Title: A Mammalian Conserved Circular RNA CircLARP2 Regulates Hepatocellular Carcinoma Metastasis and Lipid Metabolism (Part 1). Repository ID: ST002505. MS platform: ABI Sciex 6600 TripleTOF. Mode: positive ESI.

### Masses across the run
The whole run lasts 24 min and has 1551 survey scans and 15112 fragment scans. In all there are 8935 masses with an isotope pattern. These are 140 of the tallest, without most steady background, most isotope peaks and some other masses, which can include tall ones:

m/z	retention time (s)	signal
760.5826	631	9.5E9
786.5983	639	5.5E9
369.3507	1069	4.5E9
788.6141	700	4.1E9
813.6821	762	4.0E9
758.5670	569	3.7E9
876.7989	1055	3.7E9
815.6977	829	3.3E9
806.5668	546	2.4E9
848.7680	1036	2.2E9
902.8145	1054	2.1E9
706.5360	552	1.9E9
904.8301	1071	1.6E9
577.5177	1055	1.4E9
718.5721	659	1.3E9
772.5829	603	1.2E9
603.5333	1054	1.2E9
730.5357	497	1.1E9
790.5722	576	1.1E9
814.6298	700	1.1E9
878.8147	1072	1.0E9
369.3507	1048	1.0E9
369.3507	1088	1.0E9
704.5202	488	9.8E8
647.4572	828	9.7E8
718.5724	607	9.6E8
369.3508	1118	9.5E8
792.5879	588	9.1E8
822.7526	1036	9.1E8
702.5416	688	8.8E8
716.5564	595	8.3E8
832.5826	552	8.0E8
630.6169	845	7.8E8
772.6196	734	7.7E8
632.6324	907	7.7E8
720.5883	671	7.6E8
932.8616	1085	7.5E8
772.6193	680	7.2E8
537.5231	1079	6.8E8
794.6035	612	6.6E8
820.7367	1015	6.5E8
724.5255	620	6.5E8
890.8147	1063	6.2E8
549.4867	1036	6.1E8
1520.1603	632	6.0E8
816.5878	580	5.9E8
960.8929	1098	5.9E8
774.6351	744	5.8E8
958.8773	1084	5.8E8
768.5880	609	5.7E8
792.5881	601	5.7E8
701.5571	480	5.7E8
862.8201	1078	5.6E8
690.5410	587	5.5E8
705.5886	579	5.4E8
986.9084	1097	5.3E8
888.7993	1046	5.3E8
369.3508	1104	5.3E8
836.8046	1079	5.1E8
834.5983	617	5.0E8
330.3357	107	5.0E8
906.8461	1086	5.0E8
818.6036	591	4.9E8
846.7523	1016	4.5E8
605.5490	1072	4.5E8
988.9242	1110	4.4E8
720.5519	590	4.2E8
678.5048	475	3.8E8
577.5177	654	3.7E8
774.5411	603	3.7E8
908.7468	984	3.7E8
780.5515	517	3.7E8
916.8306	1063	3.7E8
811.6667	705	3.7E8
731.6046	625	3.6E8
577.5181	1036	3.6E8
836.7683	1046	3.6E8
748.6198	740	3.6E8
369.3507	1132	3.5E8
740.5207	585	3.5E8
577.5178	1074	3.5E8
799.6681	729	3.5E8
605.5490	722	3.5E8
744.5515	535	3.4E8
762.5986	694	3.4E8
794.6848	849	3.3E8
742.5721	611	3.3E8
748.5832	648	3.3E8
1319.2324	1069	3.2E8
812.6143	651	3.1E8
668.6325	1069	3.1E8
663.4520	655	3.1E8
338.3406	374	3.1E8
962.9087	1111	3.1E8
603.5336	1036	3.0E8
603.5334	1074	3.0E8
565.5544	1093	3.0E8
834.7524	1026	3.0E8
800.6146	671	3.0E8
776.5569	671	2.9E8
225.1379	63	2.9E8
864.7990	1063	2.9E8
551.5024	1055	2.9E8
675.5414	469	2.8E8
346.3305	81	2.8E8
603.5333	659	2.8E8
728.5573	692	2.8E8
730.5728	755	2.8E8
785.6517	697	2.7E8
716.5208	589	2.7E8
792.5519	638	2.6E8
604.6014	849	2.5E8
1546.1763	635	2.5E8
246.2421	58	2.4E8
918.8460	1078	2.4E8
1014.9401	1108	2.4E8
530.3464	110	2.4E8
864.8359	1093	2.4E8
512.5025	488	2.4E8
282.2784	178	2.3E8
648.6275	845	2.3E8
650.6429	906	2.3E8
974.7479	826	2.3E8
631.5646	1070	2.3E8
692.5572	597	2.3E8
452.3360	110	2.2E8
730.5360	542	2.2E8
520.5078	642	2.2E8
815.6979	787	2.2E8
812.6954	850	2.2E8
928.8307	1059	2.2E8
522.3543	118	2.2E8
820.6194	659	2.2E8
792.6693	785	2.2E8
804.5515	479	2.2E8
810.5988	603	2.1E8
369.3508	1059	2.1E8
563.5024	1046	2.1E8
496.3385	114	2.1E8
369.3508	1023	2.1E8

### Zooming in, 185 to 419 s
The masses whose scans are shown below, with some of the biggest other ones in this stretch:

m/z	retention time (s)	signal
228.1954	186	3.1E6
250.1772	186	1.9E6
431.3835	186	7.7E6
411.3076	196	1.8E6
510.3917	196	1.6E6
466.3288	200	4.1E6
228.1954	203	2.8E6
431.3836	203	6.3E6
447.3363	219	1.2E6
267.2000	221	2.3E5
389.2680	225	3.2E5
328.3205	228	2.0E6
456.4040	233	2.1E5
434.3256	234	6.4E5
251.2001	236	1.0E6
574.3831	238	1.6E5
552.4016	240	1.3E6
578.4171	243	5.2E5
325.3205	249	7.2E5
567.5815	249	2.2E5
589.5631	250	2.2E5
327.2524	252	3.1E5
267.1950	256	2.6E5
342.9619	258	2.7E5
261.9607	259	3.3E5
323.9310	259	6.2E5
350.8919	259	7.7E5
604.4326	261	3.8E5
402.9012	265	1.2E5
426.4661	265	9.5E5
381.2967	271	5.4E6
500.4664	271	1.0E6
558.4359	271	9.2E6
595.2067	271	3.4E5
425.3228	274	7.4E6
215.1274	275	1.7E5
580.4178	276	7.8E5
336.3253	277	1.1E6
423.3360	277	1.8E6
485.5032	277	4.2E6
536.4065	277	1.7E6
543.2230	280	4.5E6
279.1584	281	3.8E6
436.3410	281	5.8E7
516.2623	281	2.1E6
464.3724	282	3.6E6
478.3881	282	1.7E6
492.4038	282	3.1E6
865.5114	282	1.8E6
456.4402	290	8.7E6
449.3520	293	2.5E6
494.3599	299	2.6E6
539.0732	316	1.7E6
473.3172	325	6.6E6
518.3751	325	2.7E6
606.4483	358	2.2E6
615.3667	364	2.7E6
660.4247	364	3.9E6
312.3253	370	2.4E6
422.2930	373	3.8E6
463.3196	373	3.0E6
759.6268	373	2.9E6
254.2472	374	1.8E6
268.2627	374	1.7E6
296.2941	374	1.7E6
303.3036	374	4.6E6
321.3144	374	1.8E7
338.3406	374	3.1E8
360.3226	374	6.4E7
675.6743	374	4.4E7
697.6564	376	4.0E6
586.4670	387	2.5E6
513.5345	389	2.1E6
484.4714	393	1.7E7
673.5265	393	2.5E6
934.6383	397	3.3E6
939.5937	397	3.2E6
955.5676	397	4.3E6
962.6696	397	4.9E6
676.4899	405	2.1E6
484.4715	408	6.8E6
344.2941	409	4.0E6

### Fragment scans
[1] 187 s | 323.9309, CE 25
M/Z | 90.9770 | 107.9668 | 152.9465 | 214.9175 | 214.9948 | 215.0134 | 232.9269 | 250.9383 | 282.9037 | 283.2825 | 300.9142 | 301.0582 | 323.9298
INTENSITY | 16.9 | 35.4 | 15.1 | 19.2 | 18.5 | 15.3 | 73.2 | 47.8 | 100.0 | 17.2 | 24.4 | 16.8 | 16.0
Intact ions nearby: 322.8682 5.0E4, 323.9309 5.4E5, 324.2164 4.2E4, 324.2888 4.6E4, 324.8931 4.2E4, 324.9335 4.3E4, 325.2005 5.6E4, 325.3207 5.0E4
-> Likely inorganic or metal-containing ion. Confidence 0.80.

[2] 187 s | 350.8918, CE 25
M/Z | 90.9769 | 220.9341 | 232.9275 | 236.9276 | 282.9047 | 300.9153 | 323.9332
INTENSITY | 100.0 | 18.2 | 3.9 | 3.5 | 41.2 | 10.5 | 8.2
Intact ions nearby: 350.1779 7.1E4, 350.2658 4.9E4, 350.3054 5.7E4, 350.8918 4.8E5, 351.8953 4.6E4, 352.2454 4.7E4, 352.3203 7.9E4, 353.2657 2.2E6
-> Likely inorganic or metal-containing ion. Confidence 0.80.

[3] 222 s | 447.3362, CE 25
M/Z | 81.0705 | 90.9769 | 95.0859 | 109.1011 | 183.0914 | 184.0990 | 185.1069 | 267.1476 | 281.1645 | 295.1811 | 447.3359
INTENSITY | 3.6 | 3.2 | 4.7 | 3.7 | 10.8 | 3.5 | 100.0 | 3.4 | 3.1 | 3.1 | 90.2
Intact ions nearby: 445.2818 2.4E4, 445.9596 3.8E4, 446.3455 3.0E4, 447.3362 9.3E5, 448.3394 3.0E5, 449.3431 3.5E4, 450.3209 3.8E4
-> Likely formula C30H42N2O ([M+H]+, ion C30H43N2O+). Confidence 0.94. Class: Benzene and substituted derivatives.
Fragment ions:
  95.0859 C7H11+
  183.0914 C12H11N2+
  185.1069 C12H13N2+
  447.3359 precursor

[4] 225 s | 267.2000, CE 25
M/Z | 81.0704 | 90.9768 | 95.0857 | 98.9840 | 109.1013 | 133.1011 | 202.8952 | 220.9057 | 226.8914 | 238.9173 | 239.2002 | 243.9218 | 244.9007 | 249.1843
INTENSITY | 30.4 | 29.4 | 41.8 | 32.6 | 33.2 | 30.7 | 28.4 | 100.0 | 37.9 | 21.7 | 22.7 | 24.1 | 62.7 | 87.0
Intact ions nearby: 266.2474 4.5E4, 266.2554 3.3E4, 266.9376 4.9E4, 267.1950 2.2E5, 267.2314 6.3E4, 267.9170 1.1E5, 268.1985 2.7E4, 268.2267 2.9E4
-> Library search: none. No confident formula.

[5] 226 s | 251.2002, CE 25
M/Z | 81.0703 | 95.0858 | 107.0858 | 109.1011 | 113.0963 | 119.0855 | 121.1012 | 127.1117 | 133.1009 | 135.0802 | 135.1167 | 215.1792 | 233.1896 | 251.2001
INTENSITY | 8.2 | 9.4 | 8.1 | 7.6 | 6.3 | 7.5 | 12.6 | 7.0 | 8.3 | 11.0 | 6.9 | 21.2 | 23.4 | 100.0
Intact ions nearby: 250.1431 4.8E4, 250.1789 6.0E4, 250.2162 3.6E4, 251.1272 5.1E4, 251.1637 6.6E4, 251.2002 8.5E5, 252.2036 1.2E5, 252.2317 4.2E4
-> Ion formula C16H27O2+; adduct and structure open. Confidence 1.00.
Fragment ions:
  81.0703 C6H9+
  95.0858 C7H11+
  107.0858 C8H11+
  109.1011 C8H13+
  113.0963 C7H13O+
  119.0855 C9H11+
  121.1012 C9H13+
  127.1117 C8H15O+
  133.1009 C10H13+
  135.0802 C9H11O+
  135.1167 C10H15+
  215.1792 C16H23+ (2 H2O lost)
  233.1896 C16H25O+ (H2O lost)
  251.2001 precursor

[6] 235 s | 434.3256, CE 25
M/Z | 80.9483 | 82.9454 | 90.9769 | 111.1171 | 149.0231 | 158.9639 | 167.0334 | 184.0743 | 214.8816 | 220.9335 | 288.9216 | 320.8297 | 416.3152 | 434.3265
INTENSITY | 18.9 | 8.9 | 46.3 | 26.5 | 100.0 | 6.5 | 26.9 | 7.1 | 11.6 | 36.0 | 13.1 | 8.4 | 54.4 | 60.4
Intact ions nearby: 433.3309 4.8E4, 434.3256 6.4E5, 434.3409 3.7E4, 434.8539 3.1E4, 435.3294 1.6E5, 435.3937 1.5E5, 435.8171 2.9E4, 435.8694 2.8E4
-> Ion formula C26H44NO4+; adduct and structure open. Confidence 0.90.
Fragment ions:
  111.1171 C8H15+
  149.0231 C8H5O3+
  167.0334 C8H7O4+
  416.3152 C26H42NO3+ (H2O lost)
  434.3265 precursor

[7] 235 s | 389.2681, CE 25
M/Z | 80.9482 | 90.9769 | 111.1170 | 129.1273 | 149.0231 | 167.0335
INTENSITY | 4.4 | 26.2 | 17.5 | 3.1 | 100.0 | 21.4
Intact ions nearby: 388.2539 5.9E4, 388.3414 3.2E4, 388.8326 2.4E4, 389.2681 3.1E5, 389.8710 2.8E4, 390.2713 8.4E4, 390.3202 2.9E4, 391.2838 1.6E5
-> Ion formula C24H37O4+; adduct and structure open. Confidence 0.99. Class: Benzene and substituted derivatives.
Ranked candidates for C24H36O4 [M+H]+:
  2-O-(2-cyclohexylethyl) 1-O-octyl benzene-1,2-dicarboxylate, CCCCCCCCOC(=O)c1ccccc1C(=O)OCCC1CCCCC1 6%
  2-O-(2-ethylcyclohexyl) 1-O-octyl benzene-1,2-dicarboxylate, CCCCCCCCOC(=O)c1ccccc1C(=O)OC1CCCCC1CC 6%
  CCCCC(CC)COC(=O)c1ccccc1C(=O)OCCC1CCCCC1 6%
  none of these 82%
Fragment ions:
  111.1170 C8H15+
  149.0231 C8H5O3+
  167.0335 C8H7O4+

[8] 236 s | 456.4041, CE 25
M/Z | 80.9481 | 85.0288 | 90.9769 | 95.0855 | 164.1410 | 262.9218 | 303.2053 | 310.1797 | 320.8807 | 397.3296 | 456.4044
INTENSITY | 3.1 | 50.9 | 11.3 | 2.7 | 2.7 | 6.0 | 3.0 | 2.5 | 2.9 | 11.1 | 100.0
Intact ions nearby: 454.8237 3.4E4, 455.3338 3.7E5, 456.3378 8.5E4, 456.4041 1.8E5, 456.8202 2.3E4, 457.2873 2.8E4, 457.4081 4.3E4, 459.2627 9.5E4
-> Ion formula C27H54NO4+; adduct and structure open. Confidence 0.93. Class: Fatty Acyls.
Fragment ions:
  85.0288 C4H5O2+
  95.0855 C7H11+
  456.4044 precursor

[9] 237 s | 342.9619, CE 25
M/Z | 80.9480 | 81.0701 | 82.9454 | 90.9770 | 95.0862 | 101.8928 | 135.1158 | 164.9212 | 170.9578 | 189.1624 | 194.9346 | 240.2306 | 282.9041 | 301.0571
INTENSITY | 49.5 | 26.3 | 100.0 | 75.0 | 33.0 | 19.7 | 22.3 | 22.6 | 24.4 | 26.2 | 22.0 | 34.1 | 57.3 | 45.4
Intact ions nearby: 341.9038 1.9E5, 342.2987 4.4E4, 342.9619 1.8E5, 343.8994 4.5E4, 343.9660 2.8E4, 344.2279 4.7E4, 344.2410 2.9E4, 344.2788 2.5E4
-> Likely inorganic or metal-containing ion. This scan alone may not settle the call. Confidence 0.78.

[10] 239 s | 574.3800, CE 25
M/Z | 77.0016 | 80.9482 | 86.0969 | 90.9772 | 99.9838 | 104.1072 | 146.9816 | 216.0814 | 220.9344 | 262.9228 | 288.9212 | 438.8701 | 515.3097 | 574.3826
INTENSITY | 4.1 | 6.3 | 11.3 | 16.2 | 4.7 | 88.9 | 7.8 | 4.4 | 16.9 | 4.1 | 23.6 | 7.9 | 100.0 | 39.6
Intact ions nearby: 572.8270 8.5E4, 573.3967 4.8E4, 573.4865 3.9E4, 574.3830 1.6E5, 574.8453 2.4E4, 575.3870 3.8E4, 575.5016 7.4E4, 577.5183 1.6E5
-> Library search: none. No confident formula. Low-mass fragments fit 104.1072 C5H14NO+, 86.0969 C5H12N+. Possible markers: 104.1072 (choline).

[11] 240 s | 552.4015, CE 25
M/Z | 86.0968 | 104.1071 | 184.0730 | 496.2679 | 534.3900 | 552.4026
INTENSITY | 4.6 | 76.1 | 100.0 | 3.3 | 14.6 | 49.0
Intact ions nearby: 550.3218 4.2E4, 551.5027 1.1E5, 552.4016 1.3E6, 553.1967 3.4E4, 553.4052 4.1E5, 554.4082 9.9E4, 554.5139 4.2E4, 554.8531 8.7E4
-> lysophosphatidylcholine; LPC 20:0; C28H58NO7P; [M+H]+. The spectrum gives chain length, not branching or attachment site.
Fragment ions:
  86.0968 C5H12N+
  104.1071 C5H14NO+
  184.0730 C5H15NO4P+
  552.4026 precursor

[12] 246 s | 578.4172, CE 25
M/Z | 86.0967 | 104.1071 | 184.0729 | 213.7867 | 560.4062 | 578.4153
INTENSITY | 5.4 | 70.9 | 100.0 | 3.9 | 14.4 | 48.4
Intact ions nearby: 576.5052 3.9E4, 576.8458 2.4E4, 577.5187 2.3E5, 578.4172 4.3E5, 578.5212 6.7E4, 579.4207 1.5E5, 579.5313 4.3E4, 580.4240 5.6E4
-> lysophosphatidylcholine; LPC 22:1; C30H60NO7P; [M+H]+.
Fragment ions:
  86.0967 C5H12N+
  104.1071 C5H14NO+
  184.0729 C5H15NO4P+
  560.4062 C30H59NO6P+ (H2O lost)
  578.4153 precursor

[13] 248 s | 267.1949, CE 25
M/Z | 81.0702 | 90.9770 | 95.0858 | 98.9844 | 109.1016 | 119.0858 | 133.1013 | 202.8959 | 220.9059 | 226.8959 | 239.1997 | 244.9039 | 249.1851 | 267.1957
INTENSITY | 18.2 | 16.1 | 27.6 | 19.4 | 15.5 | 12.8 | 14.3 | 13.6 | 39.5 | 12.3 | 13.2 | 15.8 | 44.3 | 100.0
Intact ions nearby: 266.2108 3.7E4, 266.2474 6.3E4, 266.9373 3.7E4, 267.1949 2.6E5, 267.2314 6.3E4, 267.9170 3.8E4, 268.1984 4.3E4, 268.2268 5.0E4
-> Ion formula C16H27O3+; adduct and structure open. Confidence 0.94.
Fragment ions:
  81.0702 C6H9+
  95.0858 C7H11+
  109.1016 C8H13+
  119.0858 C9H11+
  133.1013 C10H13+
  249.1851 C16H25O2+ (H2O lost)
  267.1957 precursor

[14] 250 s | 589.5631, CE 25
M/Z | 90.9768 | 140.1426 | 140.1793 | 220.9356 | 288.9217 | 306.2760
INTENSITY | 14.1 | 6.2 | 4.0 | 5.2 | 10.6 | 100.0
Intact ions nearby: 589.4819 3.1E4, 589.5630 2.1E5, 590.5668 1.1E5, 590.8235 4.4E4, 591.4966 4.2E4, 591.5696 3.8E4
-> Ion formula C36H74N2NaO2+; adduct and structure open. This ion alone may not settle the call. Confidence 0.96.
Fragment ions:
  140.1426 C9H18N+
  306.2760 C18H37NNaO+

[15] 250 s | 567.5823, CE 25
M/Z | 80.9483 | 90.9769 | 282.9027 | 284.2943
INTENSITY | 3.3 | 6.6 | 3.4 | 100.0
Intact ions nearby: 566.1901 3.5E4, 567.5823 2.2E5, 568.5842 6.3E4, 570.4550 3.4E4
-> Ion formula C36H75N2O2+; adduct and structure open. Confidence 0.98.
Fragment ions:
  284.2943 C18H38NO+

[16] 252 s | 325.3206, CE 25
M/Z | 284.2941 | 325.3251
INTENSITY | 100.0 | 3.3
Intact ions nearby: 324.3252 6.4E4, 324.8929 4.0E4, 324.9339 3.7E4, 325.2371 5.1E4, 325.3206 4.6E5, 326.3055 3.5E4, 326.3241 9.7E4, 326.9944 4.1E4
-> Ion formula C20H41N2O+; adduct and structure open. Confidence 0.96.
Fragment ions:
  284.2941 C18H38NO+ (C2H3N lost)
  325.3251 precursor

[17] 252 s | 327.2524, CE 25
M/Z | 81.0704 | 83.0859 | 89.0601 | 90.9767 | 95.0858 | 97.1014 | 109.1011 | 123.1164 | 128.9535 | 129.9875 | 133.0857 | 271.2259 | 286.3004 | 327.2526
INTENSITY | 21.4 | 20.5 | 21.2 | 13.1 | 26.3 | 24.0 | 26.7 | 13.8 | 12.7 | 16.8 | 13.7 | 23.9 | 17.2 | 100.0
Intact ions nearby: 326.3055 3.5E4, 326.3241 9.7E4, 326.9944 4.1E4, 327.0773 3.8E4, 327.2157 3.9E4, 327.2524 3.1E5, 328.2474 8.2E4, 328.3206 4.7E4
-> Ion formula C19H35O4+; adduct and structure open. Confidence 0.97.
Fragment ions:
  81.0704 C6H9+
  83.0859 C6H11+
  95.0858 C7H11+
  97.1014 C7H13+
  109.1011 C8H13+
  123.1164 C9H15+
  327.2526 precursor

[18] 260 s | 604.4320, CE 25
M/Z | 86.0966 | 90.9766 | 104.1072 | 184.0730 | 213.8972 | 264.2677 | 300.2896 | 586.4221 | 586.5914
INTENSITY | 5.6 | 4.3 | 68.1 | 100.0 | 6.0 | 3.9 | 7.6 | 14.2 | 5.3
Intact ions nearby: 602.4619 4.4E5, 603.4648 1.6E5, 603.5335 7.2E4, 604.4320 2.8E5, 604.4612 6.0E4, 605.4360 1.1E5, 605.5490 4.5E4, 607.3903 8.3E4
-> [M+H]+ of LPC 24:2, C32H62NO7P (rule-based lipid annotation).
Fragment ions:
  86.0966 C5H12N+
  104.1072 C5H14NO+
  184.0730 C5H15NO4P+
  300.2896 C18H38NO2+
  586.4221 C32H61NO6P+ (H2O lost)

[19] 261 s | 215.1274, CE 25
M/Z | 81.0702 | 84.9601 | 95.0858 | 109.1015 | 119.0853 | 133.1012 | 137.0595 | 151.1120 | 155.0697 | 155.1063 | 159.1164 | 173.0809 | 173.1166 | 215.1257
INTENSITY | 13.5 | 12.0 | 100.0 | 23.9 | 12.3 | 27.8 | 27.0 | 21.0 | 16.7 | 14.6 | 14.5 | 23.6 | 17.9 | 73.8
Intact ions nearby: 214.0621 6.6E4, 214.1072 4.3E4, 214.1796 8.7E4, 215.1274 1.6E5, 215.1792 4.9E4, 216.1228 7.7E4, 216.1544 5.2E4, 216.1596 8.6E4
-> Likely formula C11H18O4 ([M+H]+, ion C11H19O4+). Confidence 0.96.
Fragment ions:
  81.0702 C6H9+
  95.0858 C7H11+
  109.1015 C8H13+
  119.0853 C9H11+
  133.1012 C10H13+
  137.0595 C8H9O2+
  151.1120 C10H15O+ (CH2O2 + H2O lost)
  155.0697 C8H11O3+ (C3H8O lost)
  155.1063 C9H15O2+ (C2H4O2 lost)
  173.0809 C8H13O4+ (C3H6 lost)
  173.1166 C9H17O3+ (C2H2O lost)
  215.1257 precursor

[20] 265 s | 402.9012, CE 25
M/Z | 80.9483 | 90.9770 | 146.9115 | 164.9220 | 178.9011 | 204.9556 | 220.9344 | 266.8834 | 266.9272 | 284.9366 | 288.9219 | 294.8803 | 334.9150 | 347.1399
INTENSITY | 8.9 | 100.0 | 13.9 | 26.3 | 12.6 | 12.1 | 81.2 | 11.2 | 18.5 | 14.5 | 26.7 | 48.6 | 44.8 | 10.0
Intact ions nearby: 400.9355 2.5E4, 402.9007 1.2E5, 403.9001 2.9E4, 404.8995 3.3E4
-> Likely inorganic or metal-containing ion. Confidence 0.80.

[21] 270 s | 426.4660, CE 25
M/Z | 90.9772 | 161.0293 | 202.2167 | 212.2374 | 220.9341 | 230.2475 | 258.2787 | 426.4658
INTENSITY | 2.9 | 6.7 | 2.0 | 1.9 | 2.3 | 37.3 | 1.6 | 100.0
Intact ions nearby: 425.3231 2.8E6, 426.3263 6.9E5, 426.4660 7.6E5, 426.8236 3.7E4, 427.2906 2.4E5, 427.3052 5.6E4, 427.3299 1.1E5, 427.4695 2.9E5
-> Tentative composition C28H60NO+. Confidence 0.82.
Ranked candidates for C28H59NO [M+H]+:
  N-tetradecyltetradecan-1-amine oxide, CCCCCCCCCCCCCC[NH+]([O-])CCCCCCCCCCCCCC 44%
  none of these 56%
Fragment ions:
  202.2167 C12H28NO+
  212.2374 C14H30N+
  230.2475 C14H32NO+
  258.2787 C16H36NO+
  426.4658 precursor

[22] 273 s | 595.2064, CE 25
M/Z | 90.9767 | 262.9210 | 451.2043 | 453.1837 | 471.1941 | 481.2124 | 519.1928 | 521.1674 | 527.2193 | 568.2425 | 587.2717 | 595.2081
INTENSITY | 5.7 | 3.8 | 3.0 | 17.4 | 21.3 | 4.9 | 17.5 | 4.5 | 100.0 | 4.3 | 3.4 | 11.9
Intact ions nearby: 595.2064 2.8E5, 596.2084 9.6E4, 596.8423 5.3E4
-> The ion is best explained as C32H33F2N2O5S+.
Fragment ions:
  519.1928 C30H29F2N2O2S+ (C2H4O3 lost)
  595.2081 precursor

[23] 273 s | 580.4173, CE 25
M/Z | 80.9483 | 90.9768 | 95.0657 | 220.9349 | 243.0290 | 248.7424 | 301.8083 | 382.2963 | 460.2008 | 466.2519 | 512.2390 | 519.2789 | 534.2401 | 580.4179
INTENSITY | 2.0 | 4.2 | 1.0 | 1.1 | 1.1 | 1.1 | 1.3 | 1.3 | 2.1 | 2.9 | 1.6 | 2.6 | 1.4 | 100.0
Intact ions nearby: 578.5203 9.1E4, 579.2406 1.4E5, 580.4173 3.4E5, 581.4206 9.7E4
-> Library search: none. No confident formula.

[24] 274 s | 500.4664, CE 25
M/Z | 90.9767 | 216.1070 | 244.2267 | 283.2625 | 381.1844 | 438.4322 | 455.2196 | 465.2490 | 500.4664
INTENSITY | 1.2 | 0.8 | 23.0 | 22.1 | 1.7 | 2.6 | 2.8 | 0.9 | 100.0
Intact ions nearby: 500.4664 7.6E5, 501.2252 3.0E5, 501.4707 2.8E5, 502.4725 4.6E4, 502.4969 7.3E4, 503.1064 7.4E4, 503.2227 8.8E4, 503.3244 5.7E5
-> Tentative composition C30H62NO4+. Confidence 0.74.
Fragment ions:
  244.2267 C14H30NO2+
  283.2625 C18H35O2+
  438.4322 C28H56NO2+ (C2H6O2 lost)
  500.4664 precursor

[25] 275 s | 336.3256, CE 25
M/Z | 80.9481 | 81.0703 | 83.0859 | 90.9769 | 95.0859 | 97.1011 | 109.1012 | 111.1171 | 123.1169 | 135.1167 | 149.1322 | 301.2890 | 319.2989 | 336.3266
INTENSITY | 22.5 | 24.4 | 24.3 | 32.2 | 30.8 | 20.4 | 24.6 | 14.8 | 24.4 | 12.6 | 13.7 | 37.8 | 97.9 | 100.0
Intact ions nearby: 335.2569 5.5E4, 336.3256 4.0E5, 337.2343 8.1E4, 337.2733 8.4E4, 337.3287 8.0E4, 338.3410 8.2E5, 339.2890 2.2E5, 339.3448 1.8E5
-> Ion formula C22H42NO+; adduct and structure open. Confidence 0.98.
Fragment ions:
  81.0703 C6H9+
  83.0859 C6H11+
  95.0859 C7H11+
  97.1011 C7H13+
  109.1012 C8H13+
  111.1171 C8H15+
  123.1169 C9H15+
  135.1167 C10H15+
  149.1322 C11H17+
  301.2890 C22H37+ (H2O + NH3 lost)
  319.2989 C22H39O+ (NH3 lost)
  336.3266 precursor

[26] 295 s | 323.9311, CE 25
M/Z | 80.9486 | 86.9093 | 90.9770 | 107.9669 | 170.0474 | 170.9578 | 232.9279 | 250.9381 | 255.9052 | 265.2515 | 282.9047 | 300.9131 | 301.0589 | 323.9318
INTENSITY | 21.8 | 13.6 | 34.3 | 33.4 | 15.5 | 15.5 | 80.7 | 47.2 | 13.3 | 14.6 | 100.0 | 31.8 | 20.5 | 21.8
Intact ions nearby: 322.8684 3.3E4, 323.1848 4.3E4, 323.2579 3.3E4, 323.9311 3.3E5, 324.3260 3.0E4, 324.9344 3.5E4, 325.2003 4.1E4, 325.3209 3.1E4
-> Likely inorganic or metal-containing ion. Confidence 0.80.

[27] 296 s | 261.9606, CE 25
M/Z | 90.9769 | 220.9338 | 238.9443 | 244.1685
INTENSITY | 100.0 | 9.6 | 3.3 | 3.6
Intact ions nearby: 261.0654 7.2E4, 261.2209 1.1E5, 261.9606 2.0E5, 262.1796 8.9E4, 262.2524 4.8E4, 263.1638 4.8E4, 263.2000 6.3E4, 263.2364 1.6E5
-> Likely inorganic or metal-containing ion. Confidence 0.80. The spectrum may be mixed.

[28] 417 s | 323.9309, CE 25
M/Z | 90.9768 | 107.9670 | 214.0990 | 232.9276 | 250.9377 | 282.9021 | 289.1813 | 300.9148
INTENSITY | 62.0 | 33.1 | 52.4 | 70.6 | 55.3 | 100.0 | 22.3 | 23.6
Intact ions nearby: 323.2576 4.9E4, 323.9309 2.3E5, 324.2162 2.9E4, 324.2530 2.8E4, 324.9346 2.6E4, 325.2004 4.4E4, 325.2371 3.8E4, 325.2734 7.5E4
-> Likely inorganic or metal-containing ion. Confidence 0.80.

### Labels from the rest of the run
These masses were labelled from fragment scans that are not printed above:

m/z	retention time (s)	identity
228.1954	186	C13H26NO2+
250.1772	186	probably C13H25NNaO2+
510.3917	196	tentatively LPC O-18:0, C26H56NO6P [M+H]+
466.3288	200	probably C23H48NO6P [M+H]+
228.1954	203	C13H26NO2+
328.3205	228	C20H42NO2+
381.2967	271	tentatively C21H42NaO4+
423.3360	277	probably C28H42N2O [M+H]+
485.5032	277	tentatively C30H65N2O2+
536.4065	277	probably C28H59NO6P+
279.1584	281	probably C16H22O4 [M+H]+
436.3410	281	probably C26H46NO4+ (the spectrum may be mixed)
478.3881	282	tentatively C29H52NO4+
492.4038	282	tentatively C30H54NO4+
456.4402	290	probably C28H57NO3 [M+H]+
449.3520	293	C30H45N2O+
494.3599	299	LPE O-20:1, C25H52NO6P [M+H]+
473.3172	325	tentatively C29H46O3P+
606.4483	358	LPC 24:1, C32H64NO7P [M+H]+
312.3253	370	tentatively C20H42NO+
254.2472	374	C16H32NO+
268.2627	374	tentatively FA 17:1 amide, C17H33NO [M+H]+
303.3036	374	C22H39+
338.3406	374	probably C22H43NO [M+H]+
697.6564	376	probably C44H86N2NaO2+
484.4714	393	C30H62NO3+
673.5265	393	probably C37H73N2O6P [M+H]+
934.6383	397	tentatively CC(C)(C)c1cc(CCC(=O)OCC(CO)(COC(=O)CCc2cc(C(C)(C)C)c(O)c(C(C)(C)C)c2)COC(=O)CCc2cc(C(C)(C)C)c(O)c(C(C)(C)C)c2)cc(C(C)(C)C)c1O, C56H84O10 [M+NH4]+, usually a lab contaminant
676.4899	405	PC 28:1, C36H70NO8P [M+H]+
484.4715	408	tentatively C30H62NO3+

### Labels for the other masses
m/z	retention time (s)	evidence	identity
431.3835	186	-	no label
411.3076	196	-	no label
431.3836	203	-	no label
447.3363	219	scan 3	probably C30H42N2O [M+H]+
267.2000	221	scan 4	no label
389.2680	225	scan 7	C24H37O4+
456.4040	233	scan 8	C27H54NO4+
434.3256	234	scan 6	C26H44NO4+
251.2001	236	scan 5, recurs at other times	C16H27O2+ (perhaps background, or a peak's tail)
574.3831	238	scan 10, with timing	probably [M+Na]+ of the molecule that gives 552.4016 (LPC 20:0)
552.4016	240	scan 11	LPC 20:0, C28H58NO7P [M+H]+
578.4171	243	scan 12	LPC 22:1, C30H60NO7P [M+H]+
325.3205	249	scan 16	C20H41N2O+
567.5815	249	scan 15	C36H75N2O2+
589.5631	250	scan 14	probably C36H74N2NaO2+
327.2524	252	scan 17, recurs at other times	C19H35O4+ (perhaps background, or a peak's tail)
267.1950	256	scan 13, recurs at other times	C16H27O3+ (perhaps background, or a peak's tail)
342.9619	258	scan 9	probably an inorganic or metal-containing ion
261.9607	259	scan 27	probably an inorganic or metal-containing ion
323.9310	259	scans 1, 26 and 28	probably an inorganic or metal-containing ion
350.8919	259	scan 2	probably an inorganic or metal-containing ion
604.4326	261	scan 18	LPC 24:2, C32H62NO7P [M+H]+
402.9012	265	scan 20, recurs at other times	probably an inorganic or metal-containing ion (perhaps background, or a peak's tail)
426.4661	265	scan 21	tentatively C28H60NO+
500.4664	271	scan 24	tentatively C30H62NO4+
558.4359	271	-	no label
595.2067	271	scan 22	C32H33F2N2O5S+
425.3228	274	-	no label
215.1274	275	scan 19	probably C11H18O4 [M+H]+
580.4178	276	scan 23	no label
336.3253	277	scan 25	C22H42NO+
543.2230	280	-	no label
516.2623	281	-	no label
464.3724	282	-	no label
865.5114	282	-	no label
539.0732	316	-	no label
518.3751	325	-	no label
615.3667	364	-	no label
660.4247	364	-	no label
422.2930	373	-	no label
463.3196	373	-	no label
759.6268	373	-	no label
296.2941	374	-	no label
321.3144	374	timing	probably [M+H-NH3]+ of the molecule that gives 338.3406 (C22H43NO)
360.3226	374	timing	probably [M+Na]+ of the molecule that gives 338.3406 (C22H43NO)
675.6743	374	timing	probably [2M+H]+ of the molecule that gives 338.3406 (C22H43NO)
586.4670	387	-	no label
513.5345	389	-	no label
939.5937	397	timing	probably [M+Na]+ of the molecule that gives 934.6383 (C56H84O10), usually a lab contaminant
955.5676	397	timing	probably [M+K]+ of the molecule that gives 934.6383 (C56H84O10), usually a lab contaminant
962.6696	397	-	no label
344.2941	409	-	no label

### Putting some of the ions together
- At 240 s, 2 masses probably come from one molecule, LPC 20:0 (C28H58NO7P): 552.4016 [M+H]+ and 574.3831 [M+Na]+.
- At 374 s, 4 masses probably come from one molecule, C22H43NO: 338.3406 [M+H]+, 360.3226 [M+Na]+, 675.6743 [2M+H]+ and 321.3144 [M+H-NH3]+.
- At 397 s, 3 masses probably come from one molecule, tentatively CC(C)(C)c1cc(CCC(=O)OCC(CO)(COC(=O)CCc2cc(C(C)(C)C)c(O)c(C(C)(C)C)c2)COC(=O)CCc2cc(C(C)(C)C)c(O)c(C(C)(C)C)c2)cc(C(C)(C)C)c1O (C56H84O10), usually a lab contaminant: 934.6383 [M+NH4]+, 939.5937 [M+Na]+ and 955.5676 [M+K]+.